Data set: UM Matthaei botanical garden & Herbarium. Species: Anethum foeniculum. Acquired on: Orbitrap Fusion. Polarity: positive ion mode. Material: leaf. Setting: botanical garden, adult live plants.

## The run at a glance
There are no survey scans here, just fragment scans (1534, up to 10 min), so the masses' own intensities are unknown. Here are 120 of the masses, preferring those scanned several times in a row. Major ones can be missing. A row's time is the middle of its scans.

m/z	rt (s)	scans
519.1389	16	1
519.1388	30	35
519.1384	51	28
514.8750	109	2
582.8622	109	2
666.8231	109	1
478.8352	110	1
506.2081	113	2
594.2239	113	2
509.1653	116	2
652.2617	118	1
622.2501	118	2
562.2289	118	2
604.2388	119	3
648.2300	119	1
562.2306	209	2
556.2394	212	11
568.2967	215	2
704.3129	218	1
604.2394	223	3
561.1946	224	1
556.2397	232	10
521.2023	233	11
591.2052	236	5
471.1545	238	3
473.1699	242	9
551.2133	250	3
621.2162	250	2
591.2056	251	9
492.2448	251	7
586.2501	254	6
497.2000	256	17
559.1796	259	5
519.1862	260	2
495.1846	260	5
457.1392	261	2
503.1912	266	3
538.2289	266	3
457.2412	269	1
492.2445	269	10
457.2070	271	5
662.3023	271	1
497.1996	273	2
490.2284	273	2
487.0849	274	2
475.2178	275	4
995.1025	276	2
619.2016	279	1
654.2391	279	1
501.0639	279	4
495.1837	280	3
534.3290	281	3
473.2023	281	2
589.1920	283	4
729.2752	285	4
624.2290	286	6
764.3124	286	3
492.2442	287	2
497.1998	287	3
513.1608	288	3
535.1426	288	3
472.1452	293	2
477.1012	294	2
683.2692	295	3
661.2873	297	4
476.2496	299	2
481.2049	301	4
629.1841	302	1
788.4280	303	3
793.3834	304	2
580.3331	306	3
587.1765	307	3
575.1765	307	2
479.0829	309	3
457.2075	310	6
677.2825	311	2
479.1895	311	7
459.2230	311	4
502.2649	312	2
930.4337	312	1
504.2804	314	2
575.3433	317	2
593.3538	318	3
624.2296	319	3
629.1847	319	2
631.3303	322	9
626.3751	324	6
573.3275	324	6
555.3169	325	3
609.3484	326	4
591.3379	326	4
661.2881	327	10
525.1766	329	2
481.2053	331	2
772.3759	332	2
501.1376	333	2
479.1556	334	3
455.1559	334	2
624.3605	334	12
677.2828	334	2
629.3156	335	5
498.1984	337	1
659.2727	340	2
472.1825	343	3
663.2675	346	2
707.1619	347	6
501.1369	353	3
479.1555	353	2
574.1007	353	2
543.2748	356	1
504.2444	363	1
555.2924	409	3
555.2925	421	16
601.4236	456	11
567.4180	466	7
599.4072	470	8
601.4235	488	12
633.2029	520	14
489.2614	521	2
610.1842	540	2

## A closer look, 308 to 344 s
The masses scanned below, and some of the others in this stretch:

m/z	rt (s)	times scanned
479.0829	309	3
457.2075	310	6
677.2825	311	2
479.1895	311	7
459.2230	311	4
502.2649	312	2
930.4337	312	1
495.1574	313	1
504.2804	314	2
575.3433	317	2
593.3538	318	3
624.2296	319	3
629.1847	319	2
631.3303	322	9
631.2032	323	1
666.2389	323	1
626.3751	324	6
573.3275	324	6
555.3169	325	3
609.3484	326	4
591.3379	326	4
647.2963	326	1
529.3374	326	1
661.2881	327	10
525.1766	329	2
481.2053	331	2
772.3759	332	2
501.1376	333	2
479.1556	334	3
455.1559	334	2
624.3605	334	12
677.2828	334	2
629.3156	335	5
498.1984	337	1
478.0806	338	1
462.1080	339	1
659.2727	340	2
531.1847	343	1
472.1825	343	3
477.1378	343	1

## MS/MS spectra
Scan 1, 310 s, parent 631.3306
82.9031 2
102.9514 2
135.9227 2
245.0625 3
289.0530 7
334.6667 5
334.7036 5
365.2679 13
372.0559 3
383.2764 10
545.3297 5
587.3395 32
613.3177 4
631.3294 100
Ion C29H52NaO13+, likely [M+Na]+ of C29H52O13; structure open.
Fragment ions: 631.3294 = C29H52NaO13+ (precursor); 613.3177 = C29H50NaO12+ loss of H2O; 587.3395 = C28H52NaO11+ loss of CO2; 545.3297 = C26H50NaO10+ loss of C3H2O3; 383.2764 = C20H40NaO5+; 289.0530 = C9H14NaO9+; 245.0625 = C8H14NaO7+

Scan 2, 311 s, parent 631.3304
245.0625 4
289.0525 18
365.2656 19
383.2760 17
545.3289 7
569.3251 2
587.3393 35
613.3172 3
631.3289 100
Ion C29H52NaO13+, likely [M+Na]+ of C29H52O13; structure open.
Fragment ions: 631.3289 = C29H52NaO13+ (precursor); 613.3172 = C29H50NaO12+ loss of H2O; 587.3393 = C28H52NaO11+ loss of CO2; 545.3289 = C26H50NaO10+ loss of C3H2O3; 383.2760 = C20H40NaO5+; 365.2656 = C20H38NaO4+; 289.0525 = C9H14NaO9+; 245.0625 = C8H14NaO7+

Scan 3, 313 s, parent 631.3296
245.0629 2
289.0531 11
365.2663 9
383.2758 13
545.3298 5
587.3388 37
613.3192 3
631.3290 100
Ion C29H52NaO13+, likely [M+Na]+ of C29H52O13; structure open.
Fragment ions: 631.3290 = C29H52NaO13+ (precursor); 613.3192 = C29H50NaO12+ loss of H2O; 587.3388 = C28H52NaO11+ loss of CO2; 545.3298 = C26H50NaO10+ loss of C3H2O3; 383.2758 = C20H40NaO5+; 365.2663 = C20H38NaO4+; 289.0531 = C9H14NaO9+; 245.0629 = C8H14NaO7+

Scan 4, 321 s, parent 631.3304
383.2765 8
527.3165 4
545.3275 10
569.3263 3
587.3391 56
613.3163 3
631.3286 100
Ion C29H52NaO13+, likely [M+Na]+ of C29H52O13; structure open.
Fragment ions: 631.3286 = C29H52NaO13+ (precursor); 587.3391 = C28H52NaO11+ loss of CO2; 545.3275 = C26H50NaO10+ loss of C3H2O3; 383.2765 = C20H40NaO5+

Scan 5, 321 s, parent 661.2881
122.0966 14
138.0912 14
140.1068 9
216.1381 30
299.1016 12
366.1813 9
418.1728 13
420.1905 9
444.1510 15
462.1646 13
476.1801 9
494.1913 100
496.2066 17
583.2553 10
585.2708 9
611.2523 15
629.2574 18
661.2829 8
Ion C35H41N4O9+, likely [M+H]+ of C35H40N4O9; structure open.
Fragment ions: 661.2829 = C35H41N4O9+ (precursor); 611.2523 = C34H35N4O7+; 585.2708 = C33H37N4O6+ loss of C2H4O3; 583.2553 = C33H35N4O6+ loss of C2H6O3; 496.2066 = C26H30N3O7+ loss of C9H11NO2; 494.1913 = C26H28N3O7+ loss of C9H13NO2; 462.1646 = C25H24N3O6+ loss of C10H17NO3; 444.1510 = C22H24N2O8+•; 420.1905 = C24H26N3O4+; 366.1813 = C21H24N3O3+; 299.1016 = C16H15N2O4+; 216.1381 = C14H18NO+; 140.1068 = C8H14NO+; 138.0912 = C8H12NO+; 122.0966 = C8H12N+

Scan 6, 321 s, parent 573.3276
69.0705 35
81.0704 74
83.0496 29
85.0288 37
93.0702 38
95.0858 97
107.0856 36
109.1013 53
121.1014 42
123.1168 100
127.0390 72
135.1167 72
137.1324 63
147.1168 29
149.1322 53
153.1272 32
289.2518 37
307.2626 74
Ion C29H49O11+, likely [M+H]+ of C29H48O11; structure open.
Fragment ions: 307.2626 = C20H35O2+; 289.2518 = C20H33O+; 153.1272 = C10H17O+; 149.1322 = C11H17+; 147.1168 = C11H15+; 137.1324 = C10H17+; 135.1167 = C10H15+; 127.0390 = C6H7O3+; 123.1168 = C9H15+; 121.1014 = C9H13+; 109.1013 = C8H13+; 107.0856 = C8H11+; 95.0858 = C7H11+; 93.0702 = C7H9+; 85.0288 = C4H5O2+; 83.0496 = C5H7O+; 81.0704 = C6H9+; 69.0705 = C5H9+

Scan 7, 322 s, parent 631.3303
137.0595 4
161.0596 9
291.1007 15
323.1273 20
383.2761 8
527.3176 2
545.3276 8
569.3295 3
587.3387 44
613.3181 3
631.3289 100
Ion C29H52NaO13+, likely [M+Na]+ of C29H52O13; structure open. A better scan would help confirm this.
Fragment ions: 631.3289 = C29H52NaO13+ (precursor); 613.3181 = C29H50NaO12+ loss of H2O; 587.3387 = C28H52NaO11+ loss of CO2; 569.3295 = C28H50NaO10+ loss of CH2O3; 545.3276 = C26H50NaO10+ loss of C3H2O3; 527.3176 = C26H48NaO9+ loss of C3H4O4; 383.2761 = C20H40NaO5+; 161.0596 = C10H9O2+; 137.0595 = C8H9O2+

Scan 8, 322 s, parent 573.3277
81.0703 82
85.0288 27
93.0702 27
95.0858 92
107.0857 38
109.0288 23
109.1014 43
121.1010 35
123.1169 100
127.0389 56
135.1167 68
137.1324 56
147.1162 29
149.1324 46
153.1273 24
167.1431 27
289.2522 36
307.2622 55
Ion C29H49O11+, likely [M+H]+ of C29H48O11; structure open.
Fragment ions: 307.2622 = C20H35O2+; 289.2522 = C20H33O+; 167.1431 = C11H19O+; 153.1273 = C10H17O+; 149.1324 = C11H17+; 147.1162 = C11H15+; 137.1324 = C10H17+; 135.1167 = C10H15+; 127.0389 = C6H7O3+; 123.1169 = C9H15+; 121.1010 = C9H13+; 109.1014 = C8H13+; 109.0288 = C6H5O2+; 107.0857 = C8H11+; 95.0858 = C7H11+; 93.0702 = C7H9+; 85.0288 = C4H5O2+; 81.0703 = C6H9+

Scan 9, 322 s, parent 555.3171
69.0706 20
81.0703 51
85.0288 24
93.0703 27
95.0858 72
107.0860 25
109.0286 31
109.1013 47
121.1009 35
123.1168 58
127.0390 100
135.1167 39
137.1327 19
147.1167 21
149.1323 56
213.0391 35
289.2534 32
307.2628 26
Comes out with scan 6, and together they fit one molecule, C29H48O11, as [M+H]+ there and [M+H-H2O]+ here. The ion is then C29H47O10+.
Fragment ions: 307.2628 = C20H35O2+; 289.2534 = C20H33O+; 213.0391 = C9H9O6+; 149.1323 = C11H17+; 147.1167 = C11H15+; 137.1327 = C10H17+; 135.1167 = C10H15+; 127.0390 = C6H7O3+; 123.1168 = C9H15+; 121.1009 = C9H13+; 109.1013 = C8H13+; 109.0286 = C6H5O2+; 107.0860 = C8H11+; 95.0858 = C7H11+; 93.0703 = C7H9+; 85.0288 = C4H5O2+; 81.0703 = C6H9+; 69.0706 = C5H9+

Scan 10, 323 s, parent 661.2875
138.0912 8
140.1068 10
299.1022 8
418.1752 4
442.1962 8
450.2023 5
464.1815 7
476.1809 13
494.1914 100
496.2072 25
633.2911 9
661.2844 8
Ion C35H41N4O9+, likely [M+H]+ of C35H40N4O9; structure open.
Fragment ions: 661.2844 = C35H41N4O9+ (precursor); 633.2911 = C34H41N4O8+ loss of CO; 496.2072 = C26H30N3O7+ loss of C9H11NO2; 494.1914 = C26H28N3O7+ loss of C9H13NO2; 476.1809 = C26H26N3O6+ loss of C9H15NO3; 464.1815 = C25H26N3O6+ loss of C10H15NO3; 450.2023 = C25H28N3O5+; 442.1962 = C23H28N3O6+; 418.1752 = C24H24N3O4+; 299.1022 = C16H15N2O4+; 140.1068 = C8H14NO+; 138.0912 = C8H12NO+

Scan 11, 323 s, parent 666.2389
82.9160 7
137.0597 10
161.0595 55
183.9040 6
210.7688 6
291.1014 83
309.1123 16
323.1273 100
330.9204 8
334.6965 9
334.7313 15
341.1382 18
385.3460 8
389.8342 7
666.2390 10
Ion C31H40NO15+, likely [M+NH4]+ of C31H36O15; structure open.
Fragment ions: 666.2390 = C31H40NO15+ (precursor); 341.1382 = C20H21O5+; 323.1273 = C20H19O4+; 309.1123 = C19H17O4+; 291.1014 = C19H15O3+; 161.0595 = C10H9O2+; 137.0597 = C8H9O2+
Candidates for C31H36O15 [M+NH4]+, with the chance of each: 14% COc1cc(C2Oc3c(OC)cc(C=CCOC4OC(COC(=O)CC(=O)O)C(O)C(O)C4O)cc3C2COC(C)=O)ccc1O (in silico); 86% other

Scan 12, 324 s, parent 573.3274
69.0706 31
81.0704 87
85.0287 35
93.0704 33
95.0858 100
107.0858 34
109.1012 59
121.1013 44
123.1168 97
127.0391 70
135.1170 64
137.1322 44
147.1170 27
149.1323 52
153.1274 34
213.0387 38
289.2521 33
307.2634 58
Ion C29H49O11+, likely [M+H]+ of C29H48O11; structure open.
Fragment ions: 307.2634 = C20H35O2+; 289.2521 = C20H33O+; 213.0387 = C9H9O6+; 153.1274 = C10H17O+; 149.1323 = C11H17+; 147.1170 = C11H15+; 137.1322 = C10H17+; 135.1170 = C10H15+; 127.0391 = C6H7O3+; 123.1168 = C9H15+; 121.1013 = C9H13+; 109.1012 = C8H13+; 107.0858 = C8H11+; 95.0858 = C7H11+; 93.0704 = C7H9+; 85.0287 = C4H5O2+; 81.0704 = C6H9+; 69.0706 = C5H9+

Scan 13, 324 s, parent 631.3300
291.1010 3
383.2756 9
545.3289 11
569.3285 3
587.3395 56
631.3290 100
Ion C29H52NaO13+, likely [M+Na]+ of C29H52O13; structure open.
Fragment ions: 631.3290 = C29H52NaO13+ (precursor); 587.3395 = C28H52NaO11+ loss of CO2; 569.3285 = C28H50NaO10+ loss of CH2O3; 545.3289 = C26H50NaO10+ loss of C3H2O3; 383.2756 = C20H40NaO5+; 291.1010 = C19H15O3+

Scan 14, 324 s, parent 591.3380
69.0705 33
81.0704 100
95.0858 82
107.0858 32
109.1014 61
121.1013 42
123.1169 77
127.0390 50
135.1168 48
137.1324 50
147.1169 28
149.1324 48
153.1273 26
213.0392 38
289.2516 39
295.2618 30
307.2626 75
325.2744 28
Ion formula probably C29H51O12+. Another ion of the same compound would help confirm this.
Fragment ions: 325.2744 = C20H37O3+; 307.2626 = C20H35O2+; 289.2516 = C20H33O+; 213.0392 = C9H9O6+; 153.1273 = C10H17O+; 149.1324 = C11H17+; 147.1169 = C11H15+; 137.1324 = C10H17+; 135.1168 = C10H15+; 127.0390 = C6H7O3+; 123.1169 = C9H15+; 121.1013 = C9H13+; 109.1014 = C8H13+; 107.0858 = C8H11+; 95.0858 = C7H11+; 81.0704 = C6H9+; 69.0705 = C5H9+

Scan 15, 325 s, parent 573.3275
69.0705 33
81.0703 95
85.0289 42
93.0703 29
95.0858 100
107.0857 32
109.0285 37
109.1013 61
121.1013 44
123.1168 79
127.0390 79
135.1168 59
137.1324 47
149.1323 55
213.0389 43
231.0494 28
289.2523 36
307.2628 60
Ion C29H49O11+, likely [M+H]+ of C29H48O11; structure open.
Fragment ions: 307.2628 = C20H35O2+; 289.2523 = C20H33O+; 231.0494 = C9H11O7+; 213.0389 = C9H9O6+; 149.1323 = C11H17+; 137.1324 = C10H17+; 135.1168 = C10H15+; 127.0390 = C6H7O3+; 123.1168 = C9H15+; 121.1013 = C9H13+; 109.1013 = C8H13+; 109.0285 = C6H5O2+; 107.0857 = C8H11+; 95.0858 = C7H11+; 93.0703 = C7H9+; 85.0289 = C4H5O2+; 81.0703 = C6H9+; 69.0705 = C5H9+

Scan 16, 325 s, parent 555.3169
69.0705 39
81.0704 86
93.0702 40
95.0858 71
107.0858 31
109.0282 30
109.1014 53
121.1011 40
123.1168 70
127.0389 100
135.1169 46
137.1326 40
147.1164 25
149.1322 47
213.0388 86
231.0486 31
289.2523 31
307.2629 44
Elutes with scan 6, and together they fit one molecule, C29H48O11, as [M+H]+ there and [M+H-H2O]+ here. That would make the ion C29H47O10+.
Fragment ions: 307.2629 = C20H35O2+; 289.2523 = C20H33O+; 213.0388 = C9H9O6+; 149.1322 = C11H17+; 147.1164 = C11H15+; 137.1326 = C10H17+; 135.1169 = C10H15+; 127.0389 = C6H7O3+; 123.1168 = C9H15+; 121.1011 = C9H13+; 109.1014 = C8H13+; 109.0282 = C6H5O2+; 107.0858 = C8H11+; 95.0858 = C7H11+; 93.0702 = C7H9+; 81.0704 = C6H9+; 69.0705 = C5H9+

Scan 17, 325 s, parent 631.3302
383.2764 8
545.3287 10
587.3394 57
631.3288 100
Ion C29H52NaO13+, likely [M+Na]+ of C29H52O13; structure open.
Fragment ions: 631.3288 = C29H52NaO13+ (precursor); 587.3394 = C28H52NaO11+ loss of CO2; 545.3287 = C26H50NaO10+ loss of C3H2O3; 383.2764 = C20H40NaO5+

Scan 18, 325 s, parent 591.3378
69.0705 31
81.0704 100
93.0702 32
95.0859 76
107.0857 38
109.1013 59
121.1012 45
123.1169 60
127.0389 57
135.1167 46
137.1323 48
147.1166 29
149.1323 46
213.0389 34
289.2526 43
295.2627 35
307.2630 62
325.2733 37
Ion formula probably C29H51O12+. Another ion of the same compound would help confirm this.
Fragment ions: 325.2733 = C20H37O3+; 307.2630 = C20H35O2+; 295.2627 = C19H35O2+; 289.2526 = C20H33O+; 213.0389 = C9H9O6+; 149.1323 = C11H17+; 147.1166 = C11H15+; 137.1323 = C10H17+; 135.1167 = C10H15+; 127.0389 = C6H7O3+; 123.1169 = C9H15+; 121.1012 = C9H13+; 109.1013 = C8H13+; 107.0857 = C8H11+; 95.0859 = C7H11+; 93.0702 = C7H9+; 81.0704 = C6H9+; 69.0705 = C5H9+

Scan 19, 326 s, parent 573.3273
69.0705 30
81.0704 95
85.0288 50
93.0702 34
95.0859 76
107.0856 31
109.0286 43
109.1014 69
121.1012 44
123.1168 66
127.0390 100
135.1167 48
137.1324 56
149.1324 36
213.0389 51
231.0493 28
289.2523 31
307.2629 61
Ion C29H49O11+, likely [M+H]+ of C29H48O11; structure open.
Fragment ions: 307.2629 = C20H35O2+; 289.2523 = C20H33O+; 231.0493 = C9H11O7+; 213.0389 = C9H9O6+; 149.1324 = C11H17+; 137.1324 = C10H17+; 135.1167 = C10H15+; 127.0390 = C6H7O3+; 123.1168 = C9H15+; 121.1012 = C9H13+; 109.1014 = C8H13+; 109.0286 = C6H5O2+; 107.0856 = C8H11+; 95.0859 = C7H11+; 93.0702 = C7H9+; 85.0288 = C4H5O2+; 81.0704 = C6H9+; 69.0705 = C5H9+

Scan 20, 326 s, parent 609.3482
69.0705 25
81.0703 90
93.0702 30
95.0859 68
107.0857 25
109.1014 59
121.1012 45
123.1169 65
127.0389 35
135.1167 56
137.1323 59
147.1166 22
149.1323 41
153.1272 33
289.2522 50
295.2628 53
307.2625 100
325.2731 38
This mass peaks at the same time as that of scan 1, and together they fit one molecule, C29H52O13, as [M+Na]+ there and [M+H]+ here. The ion is then C29H53O13+.
Fragment ions: 325.2731 = C20H37O3+; 307.2625 = C20H35O2+; 295.2628 = C19H35O2+; 289.2522 = C20H33O+; 153.1272 = C10H17O+; 149.1323 = C11H17+; 147.1166 = C11H15+; 137.1323 = C10H17+; 135.1167 = C10H15+; 127.0389 = C6H7O3+; 123.1169 = C9H15+; 121.1012 = C9H13+; 109.1014 = C8H13+; 107.0857 = C8H11+; 95.0859 = C7H11+; 93.0702 = C7H9+; 81.0703 = C6H9+; 69.0705 = C5H9+

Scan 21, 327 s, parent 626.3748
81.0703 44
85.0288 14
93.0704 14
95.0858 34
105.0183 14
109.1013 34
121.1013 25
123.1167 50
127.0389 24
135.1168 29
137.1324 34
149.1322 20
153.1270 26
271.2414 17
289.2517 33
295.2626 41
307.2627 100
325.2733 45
This mass peaks at the same time as that of scan 1, and the two masses fit one molecule, C29H52O13, as [M+Na]+ there and [M+NH4]+ here. So this ion is probably C29H56NO13+.
Fragment ions: 325.2733 = C20H37O3+; 307.2627 = C20H35O2+; 295.2626 = C19H35O2+; 289.2517 = C20H33O+; 271.2414 = C20H31+; 153.1270 = C10H17O+; 149.1322 = C11H17+; 137.1324 = C10H17+; 135.1168 = C10H15+; 127.0389 = C6H7O3+; 123.1167 = C9H15+; 121.1013 = C9H13+; 109.1013 = C8H13+; 105.0183 = C3H5O4+; 95.0858 = C7H11+; 93.0704 = C7H9+; 85.0288 = C4H5O2+; 81.0703 = C6H9+

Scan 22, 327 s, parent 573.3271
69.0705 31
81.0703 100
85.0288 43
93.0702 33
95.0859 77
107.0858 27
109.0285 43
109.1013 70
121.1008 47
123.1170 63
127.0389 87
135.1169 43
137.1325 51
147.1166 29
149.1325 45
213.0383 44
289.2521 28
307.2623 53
The ion is C29H49O11+.
Fragment ions: 307.2623 = C20H35O2+; 289.2521 = C20H33O+; 149.1325 = C11H17+; 147.1166 = C11H15+; 137.1325 = C10H17+; 135.1169 = C10H15+; 127.0389 = C6H7O3+; 123.1170 = C9H15+; 121.1008 = C9H13+; 109.1013 = C8H13+; 109.0285 = C6H5O2+; 107.0858 = C8H11+; 95.0859 = C7H11+; 93.0702 = C7H9+; 85.0288 = C4H5O2+; 81.0703 = C6H9+; 69.0705 = C5H9+

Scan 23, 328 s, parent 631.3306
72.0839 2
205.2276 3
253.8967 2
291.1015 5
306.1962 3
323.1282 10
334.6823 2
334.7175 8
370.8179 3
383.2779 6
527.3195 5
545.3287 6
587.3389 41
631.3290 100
Ion C29H52NaO13+, likely [M+Na]+ of C29H52O13; structure open. A better scan would help confirm this.
Fragment ions: 631.3290 = C29H52NaO13+ (precursor); 587.3389 = C28H52NaO11+ loss of CO2; 545.3287 = C26H50NaO10+ loss of C3H2O3; 323.1282 = C20H19O4+; 291.1015 = C19H15O3+

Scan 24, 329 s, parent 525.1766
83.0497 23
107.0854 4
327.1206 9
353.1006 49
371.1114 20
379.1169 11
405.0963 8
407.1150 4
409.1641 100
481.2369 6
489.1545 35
Mass differences fit 2 H2O to 489.1545. Formula candidates: C28H29O10+, score 0.74. Assuming C28H29O10+: assigned product ions: 489.1545 C28H25O8+, 409.1641 C24H25O6+, 407.1150 C23H19O7+, 405.0963 C23H17O7+, 379.1169 C22H19O6+, 371.1114 C20H19O7+, 353.1006 C20H17O6+, 107.0854 C8H11+, 83.0497 C5H7O+.

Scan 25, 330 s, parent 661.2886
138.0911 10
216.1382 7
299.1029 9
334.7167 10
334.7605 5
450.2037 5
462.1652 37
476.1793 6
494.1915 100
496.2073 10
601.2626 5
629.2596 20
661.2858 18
Ion C35H41N4O9+, likely [M+H]+ of C35H40N4O9; structure open. Likely class: Tetrapyrroles and derivatives.
Fragment ions: 661.2858 = C35H41N4O9+ (precursor); 629.2596 = C34H37N4O8+ loss of CH4O; 496.2073 = C26H30N3O7+ loss of C9H11NO2; 494.1915 = C26H28N3O7+ loss of C9H13NO2; 462.1652 = C25H24N3O6+ loss of C10H17NO3; 450.2037 = C25H28N3O5+; 299.1029 = C16H15N2O4+; 216.1382 = C14H18NO+; 138.0911 = C8H12NO+

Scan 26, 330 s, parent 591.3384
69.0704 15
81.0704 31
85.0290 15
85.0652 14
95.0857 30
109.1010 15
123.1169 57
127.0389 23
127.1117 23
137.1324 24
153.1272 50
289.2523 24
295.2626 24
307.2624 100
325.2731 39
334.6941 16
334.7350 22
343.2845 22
Ion formula probably C29H51O12+. Another ion of the same compound would help confirm this.
Fragment ions: 343.2845 = C20H39O4+; 325.2731 = C20H37O3+; 307.2624 = C20H35O2+; 295.2626 = C19H35O2+; 289.2523 = C20H33O+; 153.1272 = C10H17O+; 137.1324 = C10H17+; 127.1117 = C8H15O+; 127.0389 = C6H7O3+; 123.1169 = C9H15+; 109.1010 = C8H13+; 95.0857 = C7H11+; 85.0652 = C5H9O+; 85.0290 = C4H5O2+; 81.0704 = C6H9+; 69.0704 = C5H9+

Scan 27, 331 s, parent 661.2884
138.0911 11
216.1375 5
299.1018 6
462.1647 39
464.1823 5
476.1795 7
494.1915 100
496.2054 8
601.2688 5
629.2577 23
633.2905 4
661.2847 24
Ion C35H41N4O9+, likely [M+H]+ of C35H40N4O9; structure open. Likely class: Tetrapyrroles and derivatives.
Fragment ions: 661.2847 = C35H41N4O9+ (precursor); 633.2905 = C34H41N4O8+ loss of CO; 601.2688 = C33H37N4O7+ loss of C2H4O2; 494.1915 = C26H28N3O7+ loss of C9H13NO2; 464.1823 = C25H26N3O6+ loss of C10H15NO3; 462.1647 = C25H24N3O6+ loss of C10H17NO3; 299.1018 = C16H15N2O4+; 138.0911 = C8H12NO+

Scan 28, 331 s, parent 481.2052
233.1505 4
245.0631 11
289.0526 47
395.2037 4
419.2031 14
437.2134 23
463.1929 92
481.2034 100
Ion C22H34NaO10+, likely [M+Na]+ of C22H34O10; structure open.
Fragment ions: 481.2034 = C22H34NaO10+ (precursor); 463.1929 = C22H32NaO9+ loss of H2O; 437.2134 = C21H34NaO8+ loss of CO2; 419.2031 = C21H32NaO7+ loss of CH2O3; 395.2037 = C19H32NaO7+ loss of C3H2O3; 289.0526 = C9H14NaO9+ loss of C13H20O; 245.0631 = C8H14NaO7+; 233.1505 = C13H22NaO2+
Candidates for C22H34O10 [M+Na]+, with the chance of each: 10% CC1=CC(O)CC(C)(C)C1C=CC(C)OC1OC(COC(=O)CC(=O)O)C(O)C(O)C1O (in silico); 4% CC1=C(C=CC(C)O)C(C)(C)CC(OC2OC(COC(=O)CC(=O)O)C(O)C(O)C2O)C1 (in silico); 86% other

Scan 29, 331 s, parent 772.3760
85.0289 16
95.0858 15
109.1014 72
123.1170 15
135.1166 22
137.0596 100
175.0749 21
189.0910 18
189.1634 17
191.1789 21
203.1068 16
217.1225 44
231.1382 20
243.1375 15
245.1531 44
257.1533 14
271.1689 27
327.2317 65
By mass alone: 135.1166 C10H15+, 123.1170 C9H15+, 109.1014 C8H13+, 95.0858 C7H11+, 85.0289 C4H5O2+.

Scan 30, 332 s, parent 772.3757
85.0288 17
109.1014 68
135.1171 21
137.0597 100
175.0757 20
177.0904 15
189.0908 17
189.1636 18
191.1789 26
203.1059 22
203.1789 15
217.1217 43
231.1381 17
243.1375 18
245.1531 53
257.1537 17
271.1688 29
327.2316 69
By mass alone: 135.1171 C10H15+, 109.1014 C8H13+, 85.0288 C4H5O2+.

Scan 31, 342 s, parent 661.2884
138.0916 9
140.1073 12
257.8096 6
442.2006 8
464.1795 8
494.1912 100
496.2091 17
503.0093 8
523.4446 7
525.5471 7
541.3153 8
Ion C35H41N4O9+, likely [M+H]+ of C35H40N4O9; structure open. Likely class: Tetrapyrroles and derivatives. A better scan would help confirm this.
Fragment ions: 496.2091 = C26H30N3O7+ loss of C9H11NO2; 494.1912 = C26H28N3O7+ loss of C9H13NO2; 442.2006 = C28H28NO4+; 140.1073 = C8H14NO+; 138.0916 = C8H12NO+

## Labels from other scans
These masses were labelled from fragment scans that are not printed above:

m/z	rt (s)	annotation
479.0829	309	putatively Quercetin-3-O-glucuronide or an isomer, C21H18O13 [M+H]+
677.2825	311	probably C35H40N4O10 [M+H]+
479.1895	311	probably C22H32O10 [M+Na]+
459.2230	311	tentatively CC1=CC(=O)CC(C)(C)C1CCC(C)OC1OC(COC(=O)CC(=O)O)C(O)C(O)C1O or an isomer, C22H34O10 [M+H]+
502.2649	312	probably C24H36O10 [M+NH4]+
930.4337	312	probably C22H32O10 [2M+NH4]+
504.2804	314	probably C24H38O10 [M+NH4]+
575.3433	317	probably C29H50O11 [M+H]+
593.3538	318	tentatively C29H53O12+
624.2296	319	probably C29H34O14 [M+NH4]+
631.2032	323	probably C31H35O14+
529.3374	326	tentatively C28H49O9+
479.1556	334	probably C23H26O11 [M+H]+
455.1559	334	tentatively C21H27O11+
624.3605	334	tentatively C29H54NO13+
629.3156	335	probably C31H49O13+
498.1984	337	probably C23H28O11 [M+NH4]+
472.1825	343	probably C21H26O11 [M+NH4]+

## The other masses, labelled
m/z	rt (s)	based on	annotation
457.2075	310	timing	probably [M+H]+ of the molecule that gives 479.1895 (C22H32O10)
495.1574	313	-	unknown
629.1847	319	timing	probably [M+Na]+ of the molecule that gives 624.2296 (C29H34O14)
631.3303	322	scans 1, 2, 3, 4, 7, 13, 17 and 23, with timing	probably [M+Na]+ of the molecule that gives 626.3751 (C29H52O13)
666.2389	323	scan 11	probably C31H36O15 [M+NH4]+
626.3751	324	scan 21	probably C29H52O13 [M+NH4]+
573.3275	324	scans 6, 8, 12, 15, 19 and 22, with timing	probably [M+H-2H2O]+ of the molecule that gives 626.3751 (C29H52O13)
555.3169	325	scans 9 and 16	probably C29H46O10 [M+H]+
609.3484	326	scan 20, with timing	probably [M+H]+ of the molecule that gives 626.3751 (C29H52O13)
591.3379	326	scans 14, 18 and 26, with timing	probably [M+H-H2O]+ of the molecule that gives 626.3751 (C29H52O13)
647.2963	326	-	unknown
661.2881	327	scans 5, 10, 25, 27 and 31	probably C35H40N4O9 [M+H]+
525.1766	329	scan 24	unknown
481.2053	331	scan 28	probably C22H34O10 [M+Na]+
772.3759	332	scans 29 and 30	unknown
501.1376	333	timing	probably [M+Na]+ of the molecule that gives 479.1556 (C23H26O11)
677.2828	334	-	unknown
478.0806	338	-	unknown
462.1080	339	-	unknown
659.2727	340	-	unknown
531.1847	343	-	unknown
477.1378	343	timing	probably [M+Na]+ of the molecule that gives 472.1825 (C21H26O11)

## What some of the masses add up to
- At 311 s, 2 masses probably come from one molecule, C22H32O10: 479.1895 [M+Na]+ and 457.2075 [M+H]+.
- At 319 s, 2 masses probably come from one molecule, C29H34O14: 624.2296 [M+NH4]+ and 629.1847 [M+Na]+.
- At 324 s, 5 masses probably come from one molecule, C29H52O13: 626.3751 [M+NH4]+, 609.3484 [M+H]+, 631.3303 [M+Na]+, 591.3379 [M+H-H2O]+ and 573.3275 [M+H-2H2O]+.
- At 334 s, 2 masses probably come from one molecule, C23H26O11: 479.1556 [M+H]+ and 501.1376 [M+Na]+.
- At 343 s, 2 masses probably come from one molecule, C21H26O11: 472.1825 [M+NH4]+ and 477.1378 [M+Na]+.